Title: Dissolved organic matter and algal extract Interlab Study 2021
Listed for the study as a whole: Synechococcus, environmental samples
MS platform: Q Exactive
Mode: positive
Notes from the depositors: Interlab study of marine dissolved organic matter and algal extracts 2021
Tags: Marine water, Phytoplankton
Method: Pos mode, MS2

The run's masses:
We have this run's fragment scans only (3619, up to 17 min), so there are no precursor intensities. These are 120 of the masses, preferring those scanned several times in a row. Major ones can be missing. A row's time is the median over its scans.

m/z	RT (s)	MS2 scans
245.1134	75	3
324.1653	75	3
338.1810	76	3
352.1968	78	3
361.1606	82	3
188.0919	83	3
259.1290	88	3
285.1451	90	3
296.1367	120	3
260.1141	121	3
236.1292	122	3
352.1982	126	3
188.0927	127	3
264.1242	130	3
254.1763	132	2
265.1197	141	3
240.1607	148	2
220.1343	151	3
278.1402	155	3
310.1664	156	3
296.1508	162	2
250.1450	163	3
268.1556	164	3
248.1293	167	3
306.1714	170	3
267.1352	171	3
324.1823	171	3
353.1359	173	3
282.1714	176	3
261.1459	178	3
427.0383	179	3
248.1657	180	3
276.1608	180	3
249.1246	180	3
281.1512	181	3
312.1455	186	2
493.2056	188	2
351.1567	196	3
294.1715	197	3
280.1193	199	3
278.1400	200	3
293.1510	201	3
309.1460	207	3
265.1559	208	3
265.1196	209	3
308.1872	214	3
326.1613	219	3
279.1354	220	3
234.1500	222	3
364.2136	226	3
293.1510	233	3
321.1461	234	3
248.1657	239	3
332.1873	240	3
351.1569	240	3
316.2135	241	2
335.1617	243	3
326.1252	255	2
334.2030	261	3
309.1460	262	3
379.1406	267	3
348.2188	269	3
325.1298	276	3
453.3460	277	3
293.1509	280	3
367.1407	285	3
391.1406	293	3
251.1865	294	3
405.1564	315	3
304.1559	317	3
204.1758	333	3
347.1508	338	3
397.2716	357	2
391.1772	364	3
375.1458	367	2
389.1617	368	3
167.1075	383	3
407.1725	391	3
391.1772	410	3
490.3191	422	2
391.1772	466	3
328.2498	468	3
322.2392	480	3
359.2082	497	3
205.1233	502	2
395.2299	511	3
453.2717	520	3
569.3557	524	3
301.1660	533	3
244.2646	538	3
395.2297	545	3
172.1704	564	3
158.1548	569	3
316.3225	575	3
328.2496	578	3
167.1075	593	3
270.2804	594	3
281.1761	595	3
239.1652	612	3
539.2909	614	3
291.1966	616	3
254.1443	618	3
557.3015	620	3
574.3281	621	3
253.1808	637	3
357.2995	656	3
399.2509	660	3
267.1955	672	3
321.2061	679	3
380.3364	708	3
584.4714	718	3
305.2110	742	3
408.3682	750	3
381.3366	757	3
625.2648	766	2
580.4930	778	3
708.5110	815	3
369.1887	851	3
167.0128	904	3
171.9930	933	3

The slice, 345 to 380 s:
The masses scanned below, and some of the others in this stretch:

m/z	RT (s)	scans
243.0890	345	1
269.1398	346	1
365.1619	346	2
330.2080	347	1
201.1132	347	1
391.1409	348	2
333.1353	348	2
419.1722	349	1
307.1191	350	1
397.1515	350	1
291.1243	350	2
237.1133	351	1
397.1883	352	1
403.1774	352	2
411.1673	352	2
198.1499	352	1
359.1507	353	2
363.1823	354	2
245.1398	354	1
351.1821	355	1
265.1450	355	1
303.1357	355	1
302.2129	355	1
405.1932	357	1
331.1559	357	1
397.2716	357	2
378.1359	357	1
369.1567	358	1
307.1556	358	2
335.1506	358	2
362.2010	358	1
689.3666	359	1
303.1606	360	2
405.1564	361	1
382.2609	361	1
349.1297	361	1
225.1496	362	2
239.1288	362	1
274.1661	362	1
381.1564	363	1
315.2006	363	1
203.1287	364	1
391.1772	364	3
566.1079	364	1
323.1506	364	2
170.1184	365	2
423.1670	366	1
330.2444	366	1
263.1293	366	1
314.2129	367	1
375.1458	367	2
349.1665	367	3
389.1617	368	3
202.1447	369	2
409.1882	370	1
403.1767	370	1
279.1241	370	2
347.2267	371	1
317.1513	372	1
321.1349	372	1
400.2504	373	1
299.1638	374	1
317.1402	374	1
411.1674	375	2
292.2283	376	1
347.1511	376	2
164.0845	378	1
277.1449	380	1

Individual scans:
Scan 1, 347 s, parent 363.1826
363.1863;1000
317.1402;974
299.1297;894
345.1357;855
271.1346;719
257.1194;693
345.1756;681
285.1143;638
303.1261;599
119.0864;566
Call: Likely formula C20H26O6 ([M+H]+, ion C20H27O6+).
Peak formulas, by exact mass: 119.0864 C9H11+; 257.1194 C16H17O3+; 271.1346 C17H19O3+ (loss of C3H8O3); 285.1143 C17H17O4+; 299.1297 C18H19O4+; 303.1261 C17H19O5+ (loss of C3H8O); 317.1402 C18H21O5+ (loss of C2H6O); 363.1863 precursor

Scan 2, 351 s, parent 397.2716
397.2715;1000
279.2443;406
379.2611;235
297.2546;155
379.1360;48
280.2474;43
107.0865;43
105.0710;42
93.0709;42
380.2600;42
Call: Tentative composition C21H37N2O5+.
Peak formulas, by exact mass: 93.0709 C7H9+; 105.0710 C8H9+; 107.0865 C8H11+; 279.2443 C17H31N2O+; 297.2546 C17H33N2O2+; 379.2611 C21H35N2O4+ (loss of H2O); 397.2715 precursor

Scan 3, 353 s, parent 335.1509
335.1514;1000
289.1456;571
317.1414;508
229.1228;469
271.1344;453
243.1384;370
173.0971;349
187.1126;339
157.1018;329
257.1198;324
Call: Likely formula C18H22O6 ([M+H]+, ion C18H23O6+).
Peak formulas, by exact mass: 157.1018 C12H13+; 173.0971 C12H13O+; 187.1126 C13H15O+; 229.1228 C15H17O2+; 243.1384 C16H19O2+ (loss of C2H4O4); 257.1198 C16H17O3+ (loss of C2H6O3); 271.1344 C17H19O3+ (loss of CH2O2 + H2O); 289.1456 C17H21O4+ (loss of CH2O2); 317.1414 C18H21O5+ (loss of H2O); 335.1514 precursor

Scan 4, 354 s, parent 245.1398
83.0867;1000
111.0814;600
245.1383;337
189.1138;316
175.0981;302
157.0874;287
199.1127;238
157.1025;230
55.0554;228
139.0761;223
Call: Likely formula C12H20O5 ([M+H]+, ion C12H21O5+).
Peak formulas, by exact mass: 55.0554 C4H7+; 83.0867 C6H11+; 111.0814 C7H11O+; 139.0761 C8H11O2+; 157.0874 C8H13O3+ (loss of C4H8O2); 175.0981 C8H15O4+ (loss of C4H6O); 189.1138 C9H17O4+ (loss of C3H4O); 245.1383 precursor

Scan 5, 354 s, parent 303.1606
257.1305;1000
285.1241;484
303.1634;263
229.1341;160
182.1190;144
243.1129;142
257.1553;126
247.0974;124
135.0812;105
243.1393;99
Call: Tentative composition C18H23O4+.

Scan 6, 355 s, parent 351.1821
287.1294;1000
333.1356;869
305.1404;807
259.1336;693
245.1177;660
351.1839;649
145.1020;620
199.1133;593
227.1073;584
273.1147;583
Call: Likely formula C19H26O6 ([M+H]+, ion C19H27O6+).
Peak formulas, by exact mass: 145.1020 C11H13+; 199.1133 C14H15O+; 245.1177 C15H17O3+; 259.1336 C16H19O3+ (loss of C3H8O3); 273.1147 C16H17O4+; 287.1294 C17H19O4+; 305.1404 C17H21O5+ (loss of C2H6O); 351.1839 precursor

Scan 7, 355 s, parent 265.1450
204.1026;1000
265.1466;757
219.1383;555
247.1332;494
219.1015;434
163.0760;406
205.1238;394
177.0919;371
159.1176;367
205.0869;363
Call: Likely formula C15H20O4 ([M+H]+, ion C15H21O4+).
Peak formulas, by exact mass: 159.1176 C12H15+; 163.0760 C10H11O2+; 177.0919 C11H13O2+ (loss of C4H8O2); 205.0869 C12H13O3+ (loss of C3H8O); 205.1238 C13H17O2+ (loss of C2H4O2); 219.1383 C14H19O2+ (loss of CH2O2); 247.1332 C15H19O3+ (loss of H2O); 265.1466 precursor

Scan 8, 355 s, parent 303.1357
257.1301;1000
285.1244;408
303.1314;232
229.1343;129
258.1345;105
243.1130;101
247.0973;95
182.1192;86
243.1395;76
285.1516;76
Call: Ion formula C16H19N2O4+; adduct and structure open.
Peak formulas, by exact mass: 182.1192 C10H16NO2+; 229.1343 C14H17N2O+ (loss of C2H2O3); 247.0973 C14H15O4+ (loss of C2H4N2); 257.1301 C15H17N2O2+ (loss of CH2O2); 285.1244 C16H17N2O3+ (loss of H2O)

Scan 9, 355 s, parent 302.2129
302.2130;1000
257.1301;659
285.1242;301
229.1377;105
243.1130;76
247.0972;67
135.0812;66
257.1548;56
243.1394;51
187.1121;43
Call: Tentative composition C19H28NO2+. Some main peaks are unassigned, so the spectrum may be mixed.

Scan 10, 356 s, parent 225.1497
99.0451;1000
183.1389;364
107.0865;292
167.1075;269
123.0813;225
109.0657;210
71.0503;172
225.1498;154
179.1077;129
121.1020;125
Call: Ion formula C13H21O3+; adduct and structure open.
Peak formulas, by exact mass: 71.0503 C4H7O+; 99.0451 C5H7O2+; 107.0865 C8H11+; 109.0657 C7H9O+; 167.1075 C10H15O2+ (loss of C3H6O); 179.1077 C11H15O2+ (loss of C2H6O); 183.1389 C11H19O2+ (loss of C2H2O); 225.1498 precursor

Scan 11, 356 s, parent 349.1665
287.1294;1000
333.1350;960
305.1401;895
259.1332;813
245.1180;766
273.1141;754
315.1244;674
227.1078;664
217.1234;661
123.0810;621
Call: Ion formula C19H25O6+; adduct and structure open.
Peak formulas, by exact mass: 217.1234 C14H17O2+; 227.1078 C15H15O2+; 245.1180 C15H17O3+; 259.1332 C16H19O3+ (loss of C3H6O3); 273.1141 C16H17O4+ (loss of C3H8O2); 287.1294 C17H19O4+ (loss of C2H6O2); 305.1401 C17H21O5+ (loss of C2H4O); 315.1244 C18H19O5+; 333.1350 C18H21O6+ (loss of CH4)

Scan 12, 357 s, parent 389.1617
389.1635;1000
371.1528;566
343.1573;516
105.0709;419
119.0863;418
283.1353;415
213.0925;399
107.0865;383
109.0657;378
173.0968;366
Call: Likely formula C21H24O7 ([M+H]+, ion C21H25O7+).
Peak formulas, by exact mass: 105.0709 C8H9+; 107.0865 C8H11+; 109.0657 C7H9O+; 119.0863 C9H11+; 173.0968 C12H13O+; 213.0925 C14H13O2+; 283.1353 C18H19O3+; 343.1573 C20H23O5+ (loss of CH2O2); 371.1528 C21H23O6+ (loss of H2O); 389.1635 precursor

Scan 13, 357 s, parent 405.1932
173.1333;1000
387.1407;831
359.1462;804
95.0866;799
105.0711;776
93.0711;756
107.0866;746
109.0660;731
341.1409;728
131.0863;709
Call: Likely formula C22H28O7 ([M+H]+, ion C22H29O7+).
Structure candidates for C22H28O7 [M+H]+, most likely first: C=C(C)C1CCC(O)CC2=CC(C)(OC2=O)C(OC)c2cc(C(=O)OC)c(o2)C1 0.42; CCOC1(C2=CC(=O)OC2O)CC2(C)C(C)CC3OC(=O)C4=CCCC2(O1)C43C 0.08; CCOC1C2(C(C)(C)O)OC2C2OC23C2(C)CCC4=C(COC4=O)C2CC2OC213 0.06; C=C(C)C1CCC2=CC(CC3(C)CC(=O)C(O3)C(C(=O)OCC)C(=O)C1)OC2=O 0.05; CCOC1C2(C(C)C)OC2C2OC23C12OC2CC1(O)C2=C(CCC13C)C(=O)OC2 0.05; none of these 0.34
Peak formulas, by exact mass: 93.0711 C7H9+; 95.0866 C7H11+; 105.0711 C8H9+; 107.0866 C8H11+; 109.0660 C7H9O+; 131.0863 C10H11+; 173.1333 C13H17+; 341.1409 C20H21O5+

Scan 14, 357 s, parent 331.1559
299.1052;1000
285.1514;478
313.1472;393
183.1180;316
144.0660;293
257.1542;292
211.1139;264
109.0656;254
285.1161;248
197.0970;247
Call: Mass differences fit CH2O2 to 285.1514. Low-mass fragments fit 109.0656 C7H9O+. Formula: undetermined. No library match.

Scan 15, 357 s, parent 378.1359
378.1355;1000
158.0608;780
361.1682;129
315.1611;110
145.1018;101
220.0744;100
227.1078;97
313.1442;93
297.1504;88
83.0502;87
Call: Reads as calcium adduct ion (CaC15H29NO5Cl+).

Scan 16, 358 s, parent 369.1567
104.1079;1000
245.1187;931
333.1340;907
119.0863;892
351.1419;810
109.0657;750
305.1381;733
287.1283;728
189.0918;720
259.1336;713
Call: Likely formula C18H24O8 ([M+H]+, ion C18H25O8+).
Peak formulas, by exact mass: 109.0657 C7H9O+; 119.0863 C9H11+; 189.0918 C12H13O2+; 245.1187 C15H17O3+; 259.1336 C16H19O3+; 287.1283 C17H19O4+; 333.1340 C18H21O6+ (loss of 2 H2O)

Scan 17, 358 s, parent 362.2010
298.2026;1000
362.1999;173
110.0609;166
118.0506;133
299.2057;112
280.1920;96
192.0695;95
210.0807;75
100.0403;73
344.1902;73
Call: Best formula C17H31NO5S as [M+H]+; not identified further.
Peak formulas, by exact mass: 100.0403 C4H6NO2+; 110.0609 C6H8NO+; 118.0506 C4H8NO3+; 192.0695 C7H14NO3S+; 210.0807 C7H16NO4S+; 280.1920 C16H26NO3+; 298.2026 C16H28NO4+ (loss of CH4OS); 344.1902 C17H30NO4S+ (loss of H2O); 362.1999 precursor

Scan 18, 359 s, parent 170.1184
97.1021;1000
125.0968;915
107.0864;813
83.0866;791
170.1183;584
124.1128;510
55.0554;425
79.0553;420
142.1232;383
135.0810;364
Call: Ion formula C9H16NO2+; adduct and structure open.
Peak formulas, by exact mass: 55.0554 C4H7+; 79.0553 C6H7+ (loss of C3H9NO2); 83.0866 C6H11+ (loss of C3H5NO2); 97.1021 C7H13+ (loss of C2H3NO2); 107.0864 C8H11+ (loss of CH5NO2); 124.1128 C8H14N+ (loss of CH2O2); 125.0968 C8H13O+ (loss of CH3NO); 142.1232 C8H16NO+ (loss of CO); 170.1183 precursor

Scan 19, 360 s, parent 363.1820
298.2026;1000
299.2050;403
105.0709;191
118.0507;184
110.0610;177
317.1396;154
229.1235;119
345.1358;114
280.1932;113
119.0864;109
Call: Likely formula C20H26O6 ([M+H]+, ion C20H27O6+). Some main peaks are unassigned, so the spectrum may be mixed.

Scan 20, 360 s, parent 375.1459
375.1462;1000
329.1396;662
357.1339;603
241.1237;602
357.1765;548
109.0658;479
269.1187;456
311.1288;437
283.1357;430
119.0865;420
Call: Likely formula C20H22O7 ([M+H]+, ion C20H23O7+).
Peak formulas, by exact mass: 109.0658 C7H9O+; 119.0865 C9H11+; 241.1237 C16H17O2+; 269.1187 C17H17O3+; 283.1357 C18H19O3+ (loss of C2H4O4); 311.1288 C19H19O4+ (loss of CH2O2 + H2O); 329.1396 C19H21O5+ (loss of CH2O2); 357.1339 C20H21O6+ (loss of H2O); 375.1462 precursor

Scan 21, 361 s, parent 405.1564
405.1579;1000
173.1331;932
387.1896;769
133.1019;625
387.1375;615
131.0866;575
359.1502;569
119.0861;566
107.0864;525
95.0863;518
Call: Tentative composition C21H25O8+.
Peak formulas, by exact mass: 95.0863 C7H11+; 107.0864 C8H11+; 119.0861 C9H11+; 131.0866 C10H11+; 173.1331 C13H17+; 359.1502 C20H23O6+ (loss of CH2O2); 405.1579 precursor

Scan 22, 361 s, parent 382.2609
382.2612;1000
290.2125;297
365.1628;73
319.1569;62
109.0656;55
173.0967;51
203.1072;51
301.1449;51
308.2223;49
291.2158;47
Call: Tentative composition C21H36NO5+.
Peak formulas, by exact mass: 109.0656 C7H9O+; 173.0967 C12H13O+; 203.1072 C13H15O2+; 290.2125 C18H28NO2+ (loss of C3H8O3); 308.2223 C18H30NO3+ (loss of C3H6O2); 382.2612 precursor

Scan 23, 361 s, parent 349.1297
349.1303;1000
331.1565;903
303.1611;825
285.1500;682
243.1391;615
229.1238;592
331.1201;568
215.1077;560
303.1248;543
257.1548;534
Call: Tentative composition C18H21O7+.
Peak formulas, by exact mass: 215.1077 C14H15O2+; 229.1238 C15H17O2+; 243.1391 C16H19O2+; 303.1248 C17H19O5+ (loss of CH2O2); 331.1201 C18H19O6+ (loss of H2O); 349.1303 precursor

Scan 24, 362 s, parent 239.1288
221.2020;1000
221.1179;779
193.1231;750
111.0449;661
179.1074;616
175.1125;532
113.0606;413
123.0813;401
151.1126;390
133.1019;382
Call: Mass differences fit H2O to 221.1179, CH2O2 to 193.1231, C2H4O2 to 179.1074, CH2O2 + H2O to 175.1125. Low-mass fragments fit 113.0606 C6H9O2+, 111.0449 C6H7O2+. Formula: undetermined. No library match.

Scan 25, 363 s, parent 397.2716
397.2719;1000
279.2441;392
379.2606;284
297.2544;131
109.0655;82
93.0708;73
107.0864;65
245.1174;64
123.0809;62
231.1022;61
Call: Tentative composition C21H37N2O5+. This scan alone may not settle the call.
Peak formulas, by exact mass: 93.0708 C7H9+; 107.0864 C8H11+; 109.0655 C7H9O+; 279.2441 C17H31N2O+; 297.2544 C17H33N2O2+; 379.2606 C21H35N2O4+ (loss of H2O); 397.2719 precursor

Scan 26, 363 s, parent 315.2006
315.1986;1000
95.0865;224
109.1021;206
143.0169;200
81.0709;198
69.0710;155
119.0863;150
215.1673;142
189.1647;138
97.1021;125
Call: Low-mass fragments fit 109.1021 C8H13+, 97.1021 C7H13+, 95.0865 C7H11+, 81.0709 C6H9+, 69.0710 C5H9+. Formula: undetermined. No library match.

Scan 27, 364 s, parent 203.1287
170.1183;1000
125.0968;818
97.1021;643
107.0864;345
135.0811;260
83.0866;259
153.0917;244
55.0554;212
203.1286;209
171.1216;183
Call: Ion formula C10H19O4+; adduct and structure open.
Peak formulas, by exact mass: 55.0554 C4H7+; 83.0866 C6H11+; 97.1021 C7H13+; 107.0864 C8H11+; 125.0968 C8H13O+ (loss of C2H6O3); 153.0917 C9H13O2+; 203.1286 precursor

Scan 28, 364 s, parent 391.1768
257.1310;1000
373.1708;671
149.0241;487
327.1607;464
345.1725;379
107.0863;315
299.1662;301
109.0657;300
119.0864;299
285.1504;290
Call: Mass differences fit CH2O2 to 345.1725, CH2O2 + H2O to 327.1607. Low-mass fragments fit 119.0864 C9H11+, 109.0657 C7H9O+, 107.0863 C8H11+. Formula: undetermined. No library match.

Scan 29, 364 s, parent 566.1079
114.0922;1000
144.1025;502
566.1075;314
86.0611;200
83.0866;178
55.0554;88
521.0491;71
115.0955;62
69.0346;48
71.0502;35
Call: Low-mass fragments fit 114.0922 C6H12NO+, 86.0611 C4H8NO+, 83.0866 C6H11+, 55.0554 C4H7+. Formula: undetermined. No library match.

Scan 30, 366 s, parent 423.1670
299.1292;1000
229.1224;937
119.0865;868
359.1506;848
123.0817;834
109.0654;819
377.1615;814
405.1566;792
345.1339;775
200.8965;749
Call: Ion formula C21H27O9+; adduct and structure open.
Peak formulas, by exact mass: 109.0654 C7H9O+; 119.0865 C9H11+; 299.1292 C18H19O4+; 345.1339 C19H21O6+ (loss of C2H6O3); 359.1506 C20H23O6+ (loss of CH2O2 + H2O); 377.1615 C20H25O7+ (loss of CH2O2); 405.1566 C21H25O8+ (loss of H2O)

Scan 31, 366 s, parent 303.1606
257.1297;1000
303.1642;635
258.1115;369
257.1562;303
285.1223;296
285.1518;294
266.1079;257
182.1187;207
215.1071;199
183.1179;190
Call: Mass differences fit CH2O2 to 257.1562. Formula: undetermined. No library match.

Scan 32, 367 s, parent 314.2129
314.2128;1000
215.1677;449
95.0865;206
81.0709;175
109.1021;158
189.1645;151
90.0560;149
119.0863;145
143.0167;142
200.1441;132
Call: Level 4: C20H27NO2 | [M+H]+.
Peak formulas, by exact mass: 81.0709 C6H9+; 90.0560 C3H8NO2+; 95.0865 C7H11+; 109.1021 C8H13+; 119.0863 C9H11+; 189.1645 C14H21+; 200.1441 C14H18N+; 215.1677 C15H21N+•; 314.2128 precursor

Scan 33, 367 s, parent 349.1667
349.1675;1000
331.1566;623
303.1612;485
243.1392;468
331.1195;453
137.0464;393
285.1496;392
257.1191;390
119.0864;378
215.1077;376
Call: Ion formula C19H25O6+; adduct and structure open.
Peak formulas, by exact mass: 119.0864 C9H11+; 215.1077 C14H15O2+; 243.1392 C16H19O2+; 257.1191 C16H17O3+ (loss of C3H8O3); 285.1496 C18H21O3+ (loss of CH2O2 + H2O); 303.1612 C18H23O4+ (loss of CH2O2); 331.1566 C19H23O5+ (loss of H2O); 349.1675 precursor

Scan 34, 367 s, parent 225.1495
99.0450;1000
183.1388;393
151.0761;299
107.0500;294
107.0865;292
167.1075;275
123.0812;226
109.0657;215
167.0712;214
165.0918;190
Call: Ion formula C13H21O3+; adduct and structure open.
Peak formulas, by exact mass: 99.0450 C5H7O2+; 107.0500 C7H7O+; 107.0865 C8H11+; 109.0657 C7H9O+; 151.0761 C9H11O2+ (loss of C4H10O); 165.0918 C10H13O2+ (loss of C3H8O); 167.0712 C9H11O3+ (loss of C4H10); 167.1075 C10H15O2+ (loss of C3H6O); 183.1388 C11H19O2+ (loss of C2H2O)

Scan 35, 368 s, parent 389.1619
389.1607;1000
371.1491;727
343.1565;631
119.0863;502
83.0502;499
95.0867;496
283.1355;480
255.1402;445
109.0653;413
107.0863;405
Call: Likely formula C21H24O7 ([M+H]+, ion C21H25O7+).
Peak formulas, by exact mass: 83.0502 C5H7O+; 95.0867 C7H11+; 107.0863 C8H11+; 109.0653 C7H9O+; 119.0863 C9H11+; 255.1402 C17H19O2+; 283.1355 C18H19O3+; 343.1565 C20H23O5+ (loss of CH2O2); 389.1607 precursor

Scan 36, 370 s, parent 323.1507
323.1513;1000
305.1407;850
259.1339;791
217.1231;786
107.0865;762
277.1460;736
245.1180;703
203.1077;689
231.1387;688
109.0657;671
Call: Likely formula C17H22O6 ([M+H]+, ion C17H23O6+).
Structure candidates for C17H22O6 [M+H]+, most likely first: CC(C)(C)C12CC3OC(=O)C4(CCCC34C13COC(=O)C3O)O2 0.06; CC1CCC23C4C(=O)OC2(OC2OC(=O)C4C2(C)C3(C)C)C1O 0.04; CC1CC2OC(=O)C3(C)C2C(OC3(C)O)C2(C)C(=O)C3OC3C12 0.03; none of these 0.87
Peak formulas, by exact mass: 107.0865 C8H11+; 109.0657 C7H9O+; 203.1077 C13H15O2+; 217.1231 C14H17O2+; 231.1387 C15H19O2+ (loss of C2H4O4); 245.1180 C15H17O3+ (loss of C2H6O3); 259.1339 C16H19O3+ (loss of CH2O2 + H2O); 277.1460 C16H21O4+ (loss of CH2O2); 305.1407 C17H21O5+ (loss of H2O); 323.1513 precursor

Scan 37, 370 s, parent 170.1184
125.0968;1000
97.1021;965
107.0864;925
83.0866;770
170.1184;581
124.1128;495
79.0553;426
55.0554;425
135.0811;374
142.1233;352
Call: Ion formula C9H16NO2+; adduct and structure open.
Structure candidates for C9H17NO3 [M+H-H2O]+, most likely first: 9-amino-9-oxononanoic acid, NC(=O)CCCCCCCC(=O)O 0.10; none of these 0.90
Peak formulas, by exact mass: 55.0554 C4H7+; 79.0553 C6H7+ (loss of C3H9NO2); 83.0866 C6H11+ (loss of C3H5NO2); 97.1021 C7H13+ (loss of C2H3NO2); 107.0864 C8H11+ (loss of CH5NO2); 124.1128 C8H14N+ (loss of CH2O2); 125.0968 C8H13O+ (loss of CH3NO); 142.1233 C8H16NO+ (loss of CO); 170.1184 precursor

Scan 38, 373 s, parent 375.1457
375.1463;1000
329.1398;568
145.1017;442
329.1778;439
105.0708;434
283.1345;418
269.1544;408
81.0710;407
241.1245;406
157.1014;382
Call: Likely formula C20H22O7 ([M+H]+, ion C20H23O7+).
Peak formulas, by exact mass: 81.0710 C6H9+; 105.0708 C8H9+; 145.1017 C11H13+; 157.1014 C12H13+; 241.1245 C16H17O2+; 269.1544 C18H21O2+; 283.1345 C18H19O3+ (loss of C2H4O4); 329.1398 C19H21O5+ (loss of CH2O2); 375.1463 precursor

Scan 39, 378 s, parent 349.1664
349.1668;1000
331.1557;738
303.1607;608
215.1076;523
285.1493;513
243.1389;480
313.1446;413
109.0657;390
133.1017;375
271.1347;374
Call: Likely formula C19H24O6 ([M+H]+, ion C19H25O6+).
Peak formulas, by exact mass: 109.0657 C7H9O+; 215.1076 C14H15O2+; 243.1389 C16H19O2+; 271.1347 C17H19O3+ (loss of C2H6O3); 285.1493 C18H21O3+ (loss of CH2O2 + H2O); 303.1607 C18H23O4+ (loss of CH2O2); 313.1446 C19H21O4+ (loss of 2 H2O); 331.1557 C19H23O5+ (loss of H2O); 349.1668 precursor

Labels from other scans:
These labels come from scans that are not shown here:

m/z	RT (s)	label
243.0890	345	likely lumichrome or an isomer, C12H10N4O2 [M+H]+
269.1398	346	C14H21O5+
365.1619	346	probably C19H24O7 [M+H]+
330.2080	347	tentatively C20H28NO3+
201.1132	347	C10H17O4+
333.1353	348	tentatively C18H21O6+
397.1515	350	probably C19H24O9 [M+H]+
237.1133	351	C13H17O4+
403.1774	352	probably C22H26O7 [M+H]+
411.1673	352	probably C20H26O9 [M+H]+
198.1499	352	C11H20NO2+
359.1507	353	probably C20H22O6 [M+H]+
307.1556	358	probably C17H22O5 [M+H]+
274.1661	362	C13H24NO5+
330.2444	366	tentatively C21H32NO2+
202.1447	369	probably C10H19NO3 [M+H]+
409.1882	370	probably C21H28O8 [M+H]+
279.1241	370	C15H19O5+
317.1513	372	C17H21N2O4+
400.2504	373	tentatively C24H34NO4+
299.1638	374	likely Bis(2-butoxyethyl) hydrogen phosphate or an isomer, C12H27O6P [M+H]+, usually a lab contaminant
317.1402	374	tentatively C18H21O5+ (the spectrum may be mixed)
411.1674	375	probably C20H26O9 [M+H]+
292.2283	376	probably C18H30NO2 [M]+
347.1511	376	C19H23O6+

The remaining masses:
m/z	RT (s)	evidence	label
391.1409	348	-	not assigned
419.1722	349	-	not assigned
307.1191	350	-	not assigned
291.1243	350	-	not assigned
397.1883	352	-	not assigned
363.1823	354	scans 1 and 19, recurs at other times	probably C20H26O6 [M+H]+ (perhaps background, or a peak's tail)
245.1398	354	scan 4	probably C12H20O5 [M+H]+
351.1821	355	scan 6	probably C19H26O6 [M+H]+
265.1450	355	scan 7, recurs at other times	probably C15H20O4 [M+H]+ (perhaps background, or a peak's tail)
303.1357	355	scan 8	C16H19N2O4+
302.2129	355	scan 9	tentatively C19H28NO2+ (the spectrum may be mixed)
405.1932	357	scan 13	probably C22H28O7 [M+H]+
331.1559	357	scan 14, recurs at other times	not assigned (perhaps background, or a peak's tail)
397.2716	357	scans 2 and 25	tentatively C21H37N2O5+
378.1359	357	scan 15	probably a calcium adduct ion
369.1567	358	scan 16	probably C18H24O8 [M+H]+
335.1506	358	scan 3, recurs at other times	probably C18H22O6 [M+H]+ (perhaps background, or a peak's tail)
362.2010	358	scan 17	probably C17H31NO5S [M+H]+
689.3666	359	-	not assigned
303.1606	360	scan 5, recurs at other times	tentatively C18H23O4+ (perhaps background, or a peak's tail)
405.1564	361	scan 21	tentatively C21H25O8+
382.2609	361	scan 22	tentatively C21H36NO5+
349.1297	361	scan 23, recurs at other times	tentatively C18H21O7+ (perhaps background, or a peak's tail)
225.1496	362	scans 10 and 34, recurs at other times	C13H21O3+ (perhaps background, or a peak's tail)
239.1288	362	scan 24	not assigned
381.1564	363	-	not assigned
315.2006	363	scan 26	not assigned
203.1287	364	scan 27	C10H19O4+
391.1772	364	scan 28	not assigned
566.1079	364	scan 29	not assigned
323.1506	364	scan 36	probably C17H22O6 [M+H]+
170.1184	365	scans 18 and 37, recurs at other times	C9H16NO2+ (perhaps background, or a peak's tail)
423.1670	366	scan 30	C21H27O9+
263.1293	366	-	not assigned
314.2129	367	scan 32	probably C20H27NO2 [M+H]+
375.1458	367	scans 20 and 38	probably C20H22O7 [M+H]+
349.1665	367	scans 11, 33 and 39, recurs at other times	probably C19H24O6 [M+H]+ (perhaps background, or a peak's tail)
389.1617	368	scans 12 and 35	probably C21H24O7 [M+H]+
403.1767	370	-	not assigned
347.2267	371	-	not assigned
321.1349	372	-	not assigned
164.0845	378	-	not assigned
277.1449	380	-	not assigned